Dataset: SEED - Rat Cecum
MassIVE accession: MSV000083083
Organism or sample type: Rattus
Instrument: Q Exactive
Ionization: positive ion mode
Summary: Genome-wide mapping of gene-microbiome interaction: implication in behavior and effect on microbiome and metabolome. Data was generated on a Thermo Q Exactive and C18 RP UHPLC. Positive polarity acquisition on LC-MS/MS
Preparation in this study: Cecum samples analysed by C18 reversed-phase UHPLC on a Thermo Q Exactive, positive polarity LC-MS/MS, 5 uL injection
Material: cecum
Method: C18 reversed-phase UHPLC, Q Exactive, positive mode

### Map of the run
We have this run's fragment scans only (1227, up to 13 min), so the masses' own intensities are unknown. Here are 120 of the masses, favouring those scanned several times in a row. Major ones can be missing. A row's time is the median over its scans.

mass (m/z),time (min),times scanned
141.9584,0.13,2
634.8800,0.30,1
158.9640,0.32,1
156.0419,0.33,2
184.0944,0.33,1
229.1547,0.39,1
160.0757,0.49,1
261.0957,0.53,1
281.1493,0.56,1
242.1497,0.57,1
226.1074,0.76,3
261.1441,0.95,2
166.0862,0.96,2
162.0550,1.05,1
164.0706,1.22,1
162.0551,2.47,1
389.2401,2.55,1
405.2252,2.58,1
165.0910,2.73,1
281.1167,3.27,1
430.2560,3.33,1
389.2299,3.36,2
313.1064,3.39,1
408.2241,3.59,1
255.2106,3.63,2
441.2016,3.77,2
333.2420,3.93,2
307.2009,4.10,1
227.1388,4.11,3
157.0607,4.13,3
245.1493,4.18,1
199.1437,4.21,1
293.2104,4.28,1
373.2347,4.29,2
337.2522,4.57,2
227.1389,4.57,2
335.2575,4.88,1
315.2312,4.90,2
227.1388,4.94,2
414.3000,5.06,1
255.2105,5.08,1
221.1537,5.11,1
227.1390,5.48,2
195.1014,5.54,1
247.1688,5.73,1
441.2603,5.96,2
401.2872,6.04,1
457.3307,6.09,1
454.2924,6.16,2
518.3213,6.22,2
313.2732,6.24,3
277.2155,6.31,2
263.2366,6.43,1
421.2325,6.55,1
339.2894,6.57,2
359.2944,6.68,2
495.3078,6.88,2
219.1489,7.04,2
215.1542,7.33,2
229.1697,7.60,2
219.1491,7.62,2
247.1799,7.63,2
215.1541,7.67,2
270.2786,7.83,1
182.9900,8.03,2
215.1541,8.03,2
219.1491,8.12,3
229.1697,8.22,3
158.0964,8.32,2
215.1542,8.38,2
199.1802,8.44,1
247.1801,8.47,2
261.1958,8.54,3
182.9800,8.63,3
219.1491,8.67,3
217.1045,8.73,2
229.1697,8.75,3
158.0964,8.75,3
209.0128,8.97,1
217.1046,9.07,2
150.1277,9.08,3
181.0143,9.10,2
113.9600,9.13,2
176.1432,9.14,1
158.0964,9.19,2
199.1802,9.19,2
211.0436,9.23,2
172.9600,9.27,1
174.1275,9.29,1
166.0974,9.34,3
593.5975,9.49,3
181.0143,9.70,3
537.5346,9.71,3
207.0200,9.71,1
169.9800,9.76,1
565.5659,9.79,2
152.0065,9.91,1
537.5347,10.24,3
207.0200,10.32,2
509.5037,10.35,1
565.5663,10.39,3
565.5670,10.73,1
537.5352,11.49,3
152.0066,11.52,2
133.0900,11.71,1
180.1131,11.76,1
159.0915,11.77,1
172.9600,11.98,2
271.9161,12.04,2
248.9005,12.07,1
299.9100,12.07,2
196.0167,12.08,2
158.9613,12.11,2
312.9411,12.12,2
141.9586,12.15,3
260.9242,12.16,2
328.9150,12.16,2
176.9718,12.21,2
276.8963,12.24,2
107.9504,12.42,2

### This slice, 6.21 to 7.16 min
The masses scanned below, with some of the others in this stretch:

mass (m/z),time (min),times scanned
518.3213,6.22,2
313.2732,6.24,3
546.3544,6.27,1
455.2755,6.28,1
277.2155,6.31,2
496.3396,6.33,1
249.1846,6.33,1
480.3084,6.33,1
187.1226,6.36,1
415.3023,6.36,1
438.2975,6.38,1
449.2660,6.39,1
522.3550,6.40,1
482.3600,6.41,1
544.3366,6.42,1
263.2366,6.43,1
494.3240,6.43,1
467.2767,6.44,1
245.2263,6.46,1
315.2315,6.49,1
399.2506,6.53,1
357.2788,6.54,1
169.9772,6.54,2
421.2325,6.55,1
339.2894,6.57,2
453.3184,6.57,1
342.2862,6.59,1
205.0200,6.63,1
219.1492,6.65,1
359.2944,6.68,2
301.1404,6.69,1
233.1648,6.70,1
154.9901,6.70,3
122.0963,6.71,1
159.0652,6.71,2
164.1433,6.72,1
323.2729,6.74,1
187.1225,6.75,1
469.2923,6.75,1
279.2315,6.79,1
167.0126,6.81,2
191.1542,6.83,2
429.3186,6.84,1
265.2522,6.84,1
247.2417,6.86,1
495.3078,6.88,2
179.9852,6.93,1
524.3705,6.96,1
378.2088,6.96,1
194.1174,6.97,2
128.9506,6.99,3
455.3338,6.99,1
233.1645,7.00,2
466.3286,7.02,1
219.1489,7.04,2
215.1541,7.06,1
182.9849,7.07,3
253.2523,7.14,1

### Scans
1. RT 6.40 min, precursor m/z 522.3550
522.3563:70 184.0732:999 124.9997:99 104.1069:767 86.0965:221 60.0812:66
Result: Lipid: LPC 18:1 (C26H52NO7P, [M+H]+).
Assigned peaks:
- m/z 522.3563 C26H53NO7P+ precursor
- m/z 184.0732 C5H15NO4P+
- m/z 124.9997 C2H6O4P+
- m/z 104.1069 C5H14NO+
- m/z 86.0965 C5H12N+
- m/z 60.0812 C3H10N+

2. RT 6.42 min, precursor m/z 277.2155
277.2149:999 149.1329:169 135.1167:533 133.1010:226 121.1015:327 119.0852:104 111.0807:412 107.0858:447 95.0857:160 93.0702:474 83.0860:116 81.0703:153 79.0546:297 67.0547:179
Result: Ion formula C18H29O2+; adduct and structure open. (p = 1.00). Class: Fatty Acyls.
Assigned peaks:
- m/z 277.2149 C18H29O2+ precursor
- m/z 149.1329 C11H17+
- m/z 135.1167 C10H15+
- m/z 133.1010 C10H13+
- m/z 121.1015 C9H13+
- m/z 119.0852 C9H11+
- m/z 111.0807 C7H11O+
- m/z 107.0858 C8H11+
- m/z 95.0857 C7H11+
- m/z 93.0702 C7H9+
- m/z 83.0860 C6H11+
- m/z 81.0703 C6H9+
- m/z 79.0546 C6H7+
- m/z 67.0547 C5H7+

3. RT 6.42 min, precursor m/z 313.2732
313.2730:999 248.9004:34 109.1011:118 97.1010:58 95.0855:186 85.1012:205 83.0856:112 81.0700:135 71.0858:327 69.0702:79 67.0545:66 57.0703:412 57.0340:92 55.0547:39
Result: Ion formula C19H37O3+; adduct and structure open. (p = 1.00). Class: Glycerolipids.
Assigned peaks:
- m/z 313.2730 C19H37O3+ precursor
- m/z 109.1011 C8H13+
- m/z 97.1010 C7H13+
- m/z 95.0855 C7H11+
- m/z 85.1012 C6H13+
- m/z 83.0856 C6H11+
- m/z 81.0700 C6H9+
- m/z 71.0858 C5H11+
- m/z 69.0702 C5H9+
- m/z 67.0545 C5H7+
- m/z 57.0703 C4H9+
- m/z 57.0340 C3H5O+
- m/z 55.0547 C4H7+

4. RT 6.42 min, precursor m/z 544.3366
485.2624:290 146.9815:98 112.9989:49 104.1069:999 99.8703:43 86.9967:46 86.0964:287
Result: Elutes with scan 1, and the two masses fit one molecule, C26H52NO7P, as [M+H]+ there and [M+Na]+ here. That would make the ion C26H52NNaO7P+.
Assigned peaks:
- m/z 485.2624 C23H43NaO7P+
- m/z 146.9815 C2H5NaO4P+
- m/z 104.1069 C5H14NO+
- m/z 86.0964 C5H12N+

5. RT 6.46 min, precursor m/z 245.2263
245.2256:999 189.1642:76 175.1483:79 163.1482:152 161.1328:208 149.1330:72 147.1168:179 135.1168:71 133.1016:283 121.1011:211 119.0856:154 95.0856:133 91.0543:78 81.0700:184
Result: Ion formula C18H29+; adduct and structure open. (p = 1.00).
Assigned peaks:
- m/z 245.2256 C18H29+ precursor
- m/z 189.1642 C14H21+
- m/z 175.1483 C13H19+
- m/z 163.1482 C12H19+
- m/z 161.1328 C12H17+
- m/z 149.1330 C11H17+
- m/z 147.1168 C11H15+
- m/z 135.1168 C10H15+
- m/z 133.1016 C10H13+
- m/z 121.1011 C9H13+
- m/z 119.0856 C9H11+
- m/z 95.0856 C7H11+
- m/z 91.0543 C7H7+
- m/z 81.0700 C6H9+

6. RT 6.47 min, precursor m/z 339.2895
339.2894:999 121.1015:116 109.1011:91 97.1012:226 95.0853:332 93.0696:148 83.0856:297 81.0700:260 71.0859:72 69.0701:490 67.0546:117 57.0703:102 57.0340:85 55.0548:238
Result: Ion formula C21H39O3+; adduct and structure open. (p = 1.00). Class: Glycerolipids.
Assigned peaks:
- m/z 339.2894 C21H39O3+ precursor
- m/z 121.1015 C9H13+
- m/z 109.1011 C8H13+
- m/z 97.1012 C7H13+
- m/z 95.0853 C7H11+
- m/z 93.0696 C7H9+
- m/z 83.0856 C6H11+
- m/z 81.0700 C6H9+
- m/z 71.0859 C5H11+
- m/z 69.0701 C5H9+
- m/z 67.0546 C5H7+
- m/z 57.0703 C4H9+
- m/z 57.0340 C3H5O+
- m/z 55.0548 C4H7+

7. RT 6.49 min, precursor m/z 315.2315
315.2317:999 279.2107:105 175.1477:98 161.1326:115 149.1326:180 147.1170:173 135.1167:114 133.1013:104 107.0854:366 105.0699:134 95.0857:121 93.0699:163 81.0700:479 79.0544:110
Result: Likely formula C21H30O2 ([M+H]+, ion C21H31O2+). (p = 0.86). Class: Steroids and steroid derivatives.
Ranked candidates for C21H30O2 [M+H]+:
- CC12CCC=CC1=CCC1C2CCC2(C)C(C(=O)CO)CCC12, p=25%
- CC12CCC3C4CCCC=C4CCC3C1CCC21CCC(=O)O1, p=5%
- CC12CC=CC=C1CCC1C2CCC2(C)C(CC(=O)O)CCC12, p=3%
- CC(=O)C1=CC=C2C3CCC4CC(O)CCC4(C)C3CCC12C (in silico), p=3%
- not listed, p=64%
Assigned peaks:
- m/z 315.2317 C21H31O2+ precursor
- m/z 279.2107 C21H27+
- m/z 175.1477 C13H19+
- m/z 161.1326 C12H17+
- m/z 149.1326 C11H17+
- m/z 147.1170 C11H15+
- m/z 135.1167 C10H15+
- m/z 133.1013 C10H13+
- m/z 107.0854 C8H11+
- m/z 105.0699 C8H9+
- m/z 95.0857 C7H11+
- m/z 93.0699 C7H9+
- m/z 81.0700 C6H9+
- m/z 79.0544 C6H7+

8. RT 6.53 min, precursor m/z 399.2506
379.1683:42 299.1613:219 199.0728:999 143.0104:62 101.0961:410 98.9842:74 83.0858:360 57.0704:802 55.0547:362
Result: [M+H]+ of C18H39O7P: Tri(butoxyethyl)phosphate, CCCCOCCOP(=O)(OCCOCCCC)OCCOCCCC. (p = 0.97). Class: Organic phosphoric acids and derivatives.
Ranked candidates for C18H39O7P [M+H]+:
- Tri(butoxyethyl)phosphate, CCCCOCCOP(=O)(OCCOCCCC)OCCOCCCC, p=97%
- not listed, p=3%
Assigned peaks:
- m/z 299.1613 C12H28O6P+ (piece *OP(=O)(OCCOCCCC)OCCOCCCC)
- m/z 199.0728 C6H16O5P+
- m/z 143.0104 C2H8O5P+
- m/z 101.0961 C6H13O+ (piece *CCOCCCC)
- m/z 98.9842 H4O4P+
- m/z 83.0858 C6H11+
- m/z 57.0704 C4H9+ (piece *CCCC)
- m/z 55.0547 C4H7+

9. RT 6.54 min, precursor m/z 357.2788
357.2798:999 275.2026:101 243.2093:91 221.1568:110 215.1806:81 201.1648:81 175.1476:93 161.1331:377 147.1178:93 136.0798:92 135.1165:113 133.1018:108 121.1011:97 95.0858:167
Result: Ion formula C24H37O2+; adduct and structure open. (p = 0.98). Class: Steroids and steroid derivatives.
Assigned peaks:
- m/z 357.2798 C24H37O2+ precursor
- m/z 175.1476 C13H19+
- m/z 161.1331 C12H17+
- m/z 135.1165 C10H15+
- m/z 133.1018 C10H13+
- m/z 121.1011 C9H13+
- m/z 95.0858 C7H11+

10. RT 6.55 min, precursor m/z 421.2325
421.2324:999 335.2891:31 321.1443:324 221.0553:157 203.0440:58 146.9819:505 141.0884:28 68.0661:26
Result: Comes out with scan 8, and together they fit one molecule, C18H39O7P, as [M+H]+ there and [M+Na]+ here. So this ion is probably C18H39NaO7P+.
Ranked candidates for C18H39O7P [M+Na]+:
- Tri(butoxyethyl)phosphate, CCCCOCCOP(=O)(OCCOCCCC)OCCOCCCC, p=17%
- not listed, p=83%
Assigned peaks:
- m/z 421.2324 C18H39NaO7P+ precursor
- m/z 321.1443 C12H27NaO6P+
- m/z 221.0553 C6H15NaO5P+
- m/z 203.0440 C6H13NaO4P+
- m/z 146.9819 C2H5NaO4P+
- m/z 141.0884 C6H14NaO2+

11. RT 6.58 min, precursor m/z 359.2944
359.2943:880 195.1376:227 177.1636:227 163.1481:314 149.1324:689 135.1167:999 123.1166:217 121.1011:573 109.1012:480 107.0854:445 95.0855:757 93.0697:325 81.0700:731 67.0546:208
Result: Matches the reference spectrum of Lithocholic acid. Formula C24H40O3, ion [M+H-H2O]+, structure CC(CCC(=O)O)C1CCC2C3CCC4CC(O)CCC4(C)C3CCC12C. Class: Lipids and lipid-like molecules / Steroids and steroid derivatives.
Assigned peaks:
- m/z 359.2943 C24H39O2+ precursor
- m/z 195.1376 C12H19O2+
- m/z 177.1636 C13H21+
- m/z 163.1481 C12H19+
- m/z 149.1324 C11H17+
- m/z 135.1167 C10H15+
- m/z 123.1166 C9H15+
- m/z 121.1011 C9H13+
- m/z 109.1012 C8H13+
- m/z 107.0854 C8H11+
- m/z 95.0855 C7H11+
- m/z 93.0697 C7H9+
- m/z 81.0700 C6H9+
- m/z 67.0546 C5H7+

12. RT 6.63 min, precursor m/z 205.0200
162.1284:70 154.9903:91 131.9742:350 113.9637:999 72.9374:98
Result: Reads as inorganic or metal-containing ion. (p = 0.80)

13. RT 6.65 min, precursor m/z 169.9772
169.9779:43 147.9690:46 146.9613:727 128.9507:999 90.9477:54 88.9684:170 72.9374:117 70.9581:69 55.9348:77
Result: Reads as inorganic or metal-containing ion. (p = 0.80)

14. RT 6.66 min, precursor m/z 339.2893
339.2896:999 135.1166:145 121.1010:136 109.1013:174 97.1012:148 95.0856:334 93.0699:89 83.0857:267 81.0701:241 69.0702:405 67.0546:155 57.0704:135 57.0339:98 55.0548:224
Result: Ion formula C21H39O3+; adduct and structure open. (p = 1.00). Class: Glycerolipids.
Assigned peaks:
- m/z 339.2896 C21H39O3+ precursor
- m/z 135.1166 C10H15+
- m/z 121.1010 C9H13+
- m/z 109.1013 C8H13+
- m/z 97.1012 C7H13+
- m/z 95.0856 C7H11+
- m/z 93.0699 C7H9+
- m/z 83.0857 C6H11+
- m/z 81.0701 C6H9+
- m/z 69.0702 C5H9+
- m/z 67.0546 C5H7+
- m/z 57.0704 C4H9+
- m/z 57.0339 C3H5O+
- m/z 55.0548 C4H7+

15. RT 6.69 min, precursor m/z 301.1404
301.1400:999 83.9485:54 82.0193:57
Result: Ion formula C16H22NaO4+; adduct and structure open. This ion alone may not settle the call.

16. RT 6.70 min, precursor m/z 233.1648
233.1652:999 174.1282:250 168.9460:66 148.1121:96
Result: Ion formula C14H21N2O+; adduct and structure open. (p = 0.99).
Assigned peaks:
- m/z 233.1652 C14H21N2O+ precursor
- m/z 174.1282 C12H16N+
- m/z 148.1121 C10H14N+

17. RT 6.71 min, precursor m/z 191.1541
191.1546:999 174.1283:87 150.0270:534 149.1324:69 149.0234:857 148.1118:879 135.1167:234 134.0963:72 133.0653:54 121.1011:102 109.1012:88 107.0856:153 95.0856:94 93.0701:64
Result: Likely formula C12H18N2 ([M+H]+, ion C12H19N2+). (p = 0.91).
Assigned peaks:
- m/z 191.1546 C12H19N2+ precursor
- m/z 174.1283 C12H16N+
- m/z 149.1324 C11H17+
- m/z 148.1118 C10H14N+
- m/z 135.1167 C10H15+
- m/z 134.0963 C9H12N+
- m/z 121.1011 C9H13+
- m/z 109.1012 C8H13+
- m/z 107.0856 C8H11+
- m/z 95.0856 C7H11+
- m/z 93.0701 C7H9+

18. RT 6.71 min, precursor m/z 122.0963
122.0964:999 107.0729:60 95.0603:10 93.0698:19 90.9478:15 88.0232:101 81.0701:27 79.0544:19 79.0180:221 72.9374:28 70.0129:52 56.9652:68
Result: Likely formula C8H11N ([M+H]+, ion C8H12N+).

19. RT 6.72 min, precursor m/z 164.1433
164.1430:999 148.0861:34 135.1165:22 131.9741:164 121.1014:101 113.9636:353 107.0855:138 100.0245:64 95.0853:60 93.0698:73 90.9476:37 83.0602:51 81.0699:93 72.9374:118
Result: Reads as inorganic or metal-containing ion. This scan alone may not settle the call. (p = 0.78)

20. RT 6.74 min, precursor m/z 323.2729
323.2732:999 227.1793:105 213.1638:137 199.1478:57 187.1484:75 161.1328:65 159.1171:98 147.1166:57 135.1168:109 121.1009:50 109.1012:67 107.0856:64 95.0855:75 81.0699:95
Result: Ion formula C24H35+; adduct and structure open. (p = 0.94).
Assigned peaks:
- m/z 323.2732 C24H35+ precursor
- m/z 227.1793 C17H23+
- m/z 213.1638 C16H21+
- m/z 199.1478 C15H19+
- m/z 187.1484 C14H19+
- m/z 161.1328 C12H17+
- m/z 159.1171 C12H15+
- m/z 147.1166 C11H15+
- m/z 135.1168 C10H15+
- m/z 121.1009 C9H13+
- m/z 109.1012 C8H13+
- m/z 107.0856 C8H11+
- m/z 95.0855 C7H11+
- m/z 81.0699 C6H9+

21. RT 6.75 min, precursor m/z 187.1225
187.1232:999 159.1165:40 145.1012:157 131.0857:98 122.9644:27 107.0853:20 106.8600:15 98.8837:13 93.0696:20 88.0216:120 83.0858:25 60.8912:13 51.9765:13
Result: Likely formula C12H14N2 ([M+H]+, ion C12H15N2+). This scan alone may not settle the call. (p = 0.71).
Assigned peaks:
- m/z 187.1232 C12H15N2+ precursor
- m/z 145.1012 C11H13+
- m/z 131.0857 C10H11+
- m/z 107.0853 C8H11+
- m/z 93.0696 C7H9+
- m/z 83.0858 C6H11+

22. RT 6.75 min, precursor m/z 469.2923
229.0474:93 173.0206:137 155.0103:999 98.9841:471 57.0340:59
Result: [M+H]+ of LPG O-16:1, C22H45O8P. (p = 0.92).
Assigned peaks:
- m/z 229.0474 C6H14O7P+
- m/z 173.0206 C3H10O6P+
- m/z 155.0103 C3H8O5P+
- m/z 98.9841 H4O4P+
- m/z 57.0340 C3H5O+

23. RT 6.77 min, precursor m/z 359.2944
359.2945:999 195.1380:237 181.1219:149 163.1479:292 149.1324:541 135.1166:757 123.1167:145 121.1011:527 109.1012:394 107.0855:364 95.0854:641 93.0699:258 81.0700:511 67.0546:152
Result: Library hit: Lithocholic acid; C24H40O3; [M+H-H2O]+; CC(CCC(=O)O)C1CCC2C3CCC4CC(O)CCC4(C)C3CCC12C. Class: Lipids and lipid-like molecules / Steroids and steroid derivatives.
Assigned peaks:
- m/z 359.2945 C24H39O2+ precursor
- m/z 195.1380 C12H19O2+
- m/z 181.1219 C11H17O2+
- m/z 163.1479 C12H19+
- m/z 149.1324 C11H17+
- m/z 135.1166 C10H15+
- m/z 123.1167 C9H15+
- m/z 121.1011 C9H13+
- m/z 109.1012 C8H13+
- m/z 107.0855 C8H11+
- m/z 95.0854 C7H11+
- m/z 93.0699 C7H9+
- m/z 81.0700 C6H9+
- m/z 67.0546 C5H7+

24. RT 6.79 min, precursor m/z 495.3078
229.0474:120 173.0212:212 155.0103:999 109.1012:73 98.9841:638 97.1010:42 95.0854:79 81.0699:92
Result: Likely formula C24H47O8P ([M+H]+, ion C24H48O8P+). (p = 0.99). Class: Glycerophospholipids.
Assigned peaks:
- m/z 229.0474 C6H14O7P+
- m/z 173.0212 C3H10O6P+
- m/z 155.0103 C3H8O5P+
- m/z 109.1012 C8H13+
- m/z 98.9841 H4O4P+
- m/z 97.1010 C7H13+
- m/z 95.0854 C7H11+
- m/z 81.0699 C6H9+

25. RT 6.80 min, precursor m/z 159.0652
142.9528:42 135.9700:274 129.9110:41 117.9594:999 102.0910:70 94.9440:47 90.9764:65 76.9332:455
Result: Reads as inorganic or metal-containing ion. (p = 0.80)

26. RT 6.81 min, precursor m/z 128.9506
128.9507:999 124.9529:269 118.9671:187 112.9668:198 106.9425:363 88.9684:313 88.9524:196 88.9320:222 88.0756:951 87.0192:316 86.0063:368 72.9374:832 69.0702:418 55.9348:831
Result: Likely iron adduct ion: FeC2H3NO2+. (p = 0.97)

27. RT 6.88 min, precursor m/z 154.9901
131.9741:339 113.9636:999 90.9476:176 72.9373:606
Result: Reads as inorganic or metal-containing ion. (p = 0.80)

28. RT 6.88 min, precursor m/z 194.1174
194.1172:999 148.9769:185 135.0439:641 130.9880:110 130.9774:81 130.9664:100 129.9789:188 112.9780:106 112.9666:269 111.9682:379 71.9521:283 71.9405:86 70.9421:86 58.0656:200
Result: Likely formula C11H16NO2 ([M]+, ion C11H16NO2+).

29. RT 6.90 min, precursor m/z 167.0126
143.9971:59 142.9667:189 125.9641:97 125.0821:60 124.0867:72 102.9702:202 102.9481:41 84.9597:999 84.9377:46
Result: Reads as inorganic or metal-containing ion. (p = 0.80)

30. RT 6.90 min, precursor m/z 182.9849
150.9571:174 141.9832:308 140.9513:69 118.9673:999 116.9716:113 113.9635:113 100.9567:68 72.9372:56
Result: Reads as inorganic or metal-containing ion. (p = 0.80)

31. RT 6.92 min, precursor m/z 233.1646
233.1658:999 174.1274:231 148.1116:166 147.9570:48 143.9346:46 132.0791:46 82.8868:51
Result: Likely formula C14H20N2O ([M+H]+, ion C14H21N2O+). (p = 0.86).
Ranked candidates for C14H20N2O [M+H]+:
- N-methyl-2-propyl-3,4-dihydro-1H-isoquinoline-3-carboxamide, CCCN1Cc2ccccc2CC1C(=O)NC, p=11%
- not listed, p=89%
Assigned peaks:
- m/z 233.1658 C14H21N2O+ precursor
- m/z 174.1274 C12H16N+
- m/z 148.1116 C10H14N+

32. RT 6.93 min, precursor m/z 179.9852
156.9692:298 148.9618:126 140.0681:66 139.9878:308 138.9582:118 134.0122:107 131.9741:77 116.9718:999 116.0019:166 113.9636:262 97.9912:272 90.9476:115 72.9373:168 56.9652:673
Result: Reads as inorganic or metal-containing ion. (p = 0.80)

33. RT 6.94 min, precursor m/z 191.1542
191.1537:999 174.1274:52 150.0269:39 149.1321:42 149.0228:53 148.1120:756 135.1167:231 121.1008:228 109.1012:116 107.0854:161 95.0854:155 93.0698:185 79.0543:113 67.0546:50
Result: Likely formula C12H18N2 ([M+H]+, ion C12H19N2+). (p = 0.93).
Ranked candidates for C12H18N2 [M+H]+:
- 1-(2,3-dimethylphenyl)piperazine, Cc1cccc(N2CCNCC2)c1C, p=6%
- 1-(3,4-dimethylphenyl)piperazine, Cc1ccc(N2CCNCC2)cc1C, p=4%
- 1-(3,5-dimethylphenyl)piperazine, Cc1cc(C)cc(N2CCNCC2)c1, p=4%
- not listed, p=86%
Assigned peaks:
- m/z 191.1537 C12H19N2+ precursor
- m/z 174.1274 C12H16N+
- m/z 149.1321 C11H17+
- m/z 148.1120 C10H14N+
- m/z 135.1167 C10H15+
- m/z 121.1008 C9H13+
- m/z 109.1012 C8H13+
- m/z 107.0854 C8H11+
- m/z 95.0854 C7H11+
- m/z 93.0698 C7H9+
- m/z 79.0543 C6H7+
- m/z 67.0546 C5H7+

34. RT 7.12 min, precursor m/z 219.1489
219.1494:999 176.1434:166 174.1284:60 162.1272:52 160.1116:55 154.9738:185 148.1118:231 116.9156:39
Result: Likely formula C13H18N2O ([M+H]+, ion C13H19N2O+). (p = 0.98).
Assigned peaks:
- m/z 219.1494 C13H19N2O+ precursor
- m/z 176.1434 C12H18N+
- m/z 174.1284 C12H16N+
- m/z 162.1272 C11H16N+
- m/z 160.1116 C11H14N+
- m/z 148.1118 C10H14N+

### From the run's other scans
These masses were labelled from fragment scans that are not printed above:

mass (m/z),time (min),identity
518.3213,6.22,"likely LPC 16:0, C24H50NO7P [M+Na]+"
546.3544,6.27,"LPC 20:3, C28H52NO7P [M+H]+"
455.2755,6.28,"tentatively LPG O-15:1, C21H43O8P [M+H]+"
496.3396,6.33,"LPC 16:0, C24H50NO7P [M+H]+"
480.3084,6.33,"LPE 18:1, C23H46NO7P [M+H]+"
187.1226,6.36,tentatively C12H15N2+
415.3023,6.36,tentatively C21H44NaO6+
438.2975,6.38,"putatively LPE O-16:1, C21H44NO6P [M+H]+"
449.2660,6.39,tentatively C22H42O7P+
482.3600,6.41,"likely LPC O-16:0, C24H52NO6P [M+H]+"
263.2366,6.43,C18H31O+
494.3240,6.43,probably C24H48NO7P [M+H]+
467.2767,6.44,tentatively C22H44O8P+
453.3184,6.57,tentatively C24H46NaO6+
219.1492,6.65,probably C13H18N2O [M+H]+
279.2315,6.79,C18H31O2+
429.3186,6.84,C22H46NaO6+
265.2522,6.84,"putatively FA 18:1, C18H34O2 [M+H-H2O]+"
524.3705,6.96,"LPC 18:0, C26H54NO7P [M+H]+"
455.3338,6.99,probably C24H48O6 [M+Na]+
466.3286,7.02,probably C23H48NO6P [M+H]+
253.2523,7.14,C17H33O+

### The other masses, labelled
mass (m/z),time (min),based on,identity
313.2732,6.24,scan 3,C19H37O3+
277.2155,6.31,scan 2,C18H29O2+
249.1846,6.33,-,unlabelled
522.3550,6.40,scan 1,"LPC 18:1, C26H52NO7P [M+H]+"
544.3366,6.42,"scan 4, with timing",probably [M+Na]+ of the molecule that gives 522.3550 (LPC 18:1)
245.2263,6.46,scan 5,C18H29+
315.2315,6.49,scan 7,probably C21H30O2 [M+H]+
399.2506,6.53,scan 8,"Tri(butoxyethyl)phosphate, C18H39O7P [M+H]+, usually a lab contaminant"
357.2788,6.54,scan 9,C24H37O2+
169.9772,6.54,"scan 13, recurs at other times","probably an inorganic or metal-containing ion (perhaps background, or a peak's tail)"
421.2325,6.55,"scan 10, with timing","probably [M+Na]+ of the molecule that gives 399.2506 (Tri(butoxyethyl)phosphate), usually a lab contaminant"
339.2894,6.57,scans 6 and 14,C21H39O3+
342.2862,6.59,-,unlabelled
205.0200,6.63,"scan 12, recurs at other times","probably an inorganic or metal-containing ion (perhaps background, or a peak's tail)"
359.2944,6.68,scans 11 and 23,"putatively Lithocholic acid, C24H40O3 [M+H-H2O]+"
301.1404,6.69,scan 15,probably C16H22NaO4+
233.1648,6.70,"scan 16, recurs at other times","C14H21N2O+ (perhaps background, or a peak's tail)"
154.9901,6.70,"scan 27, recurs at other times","probably an inorganic or metal-containing ion (perhaps background, or a peak's tail)"
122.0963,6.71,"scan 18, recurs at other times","probably C8H11N [M+H]+ (perhaps background, or a peak's tail)"
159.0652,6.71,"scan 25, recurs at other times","probably an inorganic or metal-containing ion (perhaps background, or a peak's tail)"
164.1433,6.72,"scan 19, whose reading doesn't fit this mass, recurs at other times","unlabelled (perhaps background, or a peak's tail)"
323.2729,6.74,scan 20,C24H35+
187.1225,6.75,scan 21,probably C12H14N2 [M+H]+
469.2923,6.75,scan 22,"LPG O-16:1, C22H45O8P [M+H]+"
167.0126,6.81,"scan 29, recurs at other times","probably an inorganic or metal-containing ion (perhaps background, or a peak's tail)"
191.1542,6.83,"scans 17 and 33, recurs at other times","probably C12H18N2 [M+H]+ (perhaps background, or a peak's tail)"
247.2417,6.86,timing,probably [M+H-2H2O]+ of the molecule that gives 265.2522 (putatively FA 18:1)
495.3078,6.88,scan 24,probably C24H47O8P [M+H]+
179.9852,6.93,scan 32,probably an inorganic or metal-containing ion
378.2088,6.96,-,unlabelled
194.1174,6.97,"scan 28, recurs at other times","probably C11H16NO2 [M]+ (perhaps background, or a peak's tail)"
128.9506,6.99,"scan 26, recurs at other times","probably an iron adduct ion (perhaps background, or a peak's tail)"
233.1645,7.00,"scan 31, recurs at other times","probably C14H20N2O [M+H]+ (perhaps background, or a peak's tail)"
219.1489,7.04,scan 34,probably C13H18N2O [M+H]+
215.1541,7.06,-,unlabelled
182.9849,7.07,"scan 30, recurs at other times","probably an inorganic or metal-containing ion (perhaps background, or a peak's tail)"

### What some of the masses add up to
- At 6.40 min, 2 masses probably come from one molecule, LPC 18:1 (C26H52NO7P): 522.3550 [M+H]+ and 544.3366 [M+Na]+.
- At 6.53 min, 2 masses probably come from one molecule, Tri(butoxyethyl)phosphate (C18H39O7P), usually a lab contaminant: 399.2506 [M+H]+ and 421.2325 [M+Na]+.
- At 6.84 min, 2 masses probably come from one molecule, putatively FA 18:1 (C18H34O2): 265.2522 [M+H-H2O]+ and 247.2417 [M+H-2H2O]+.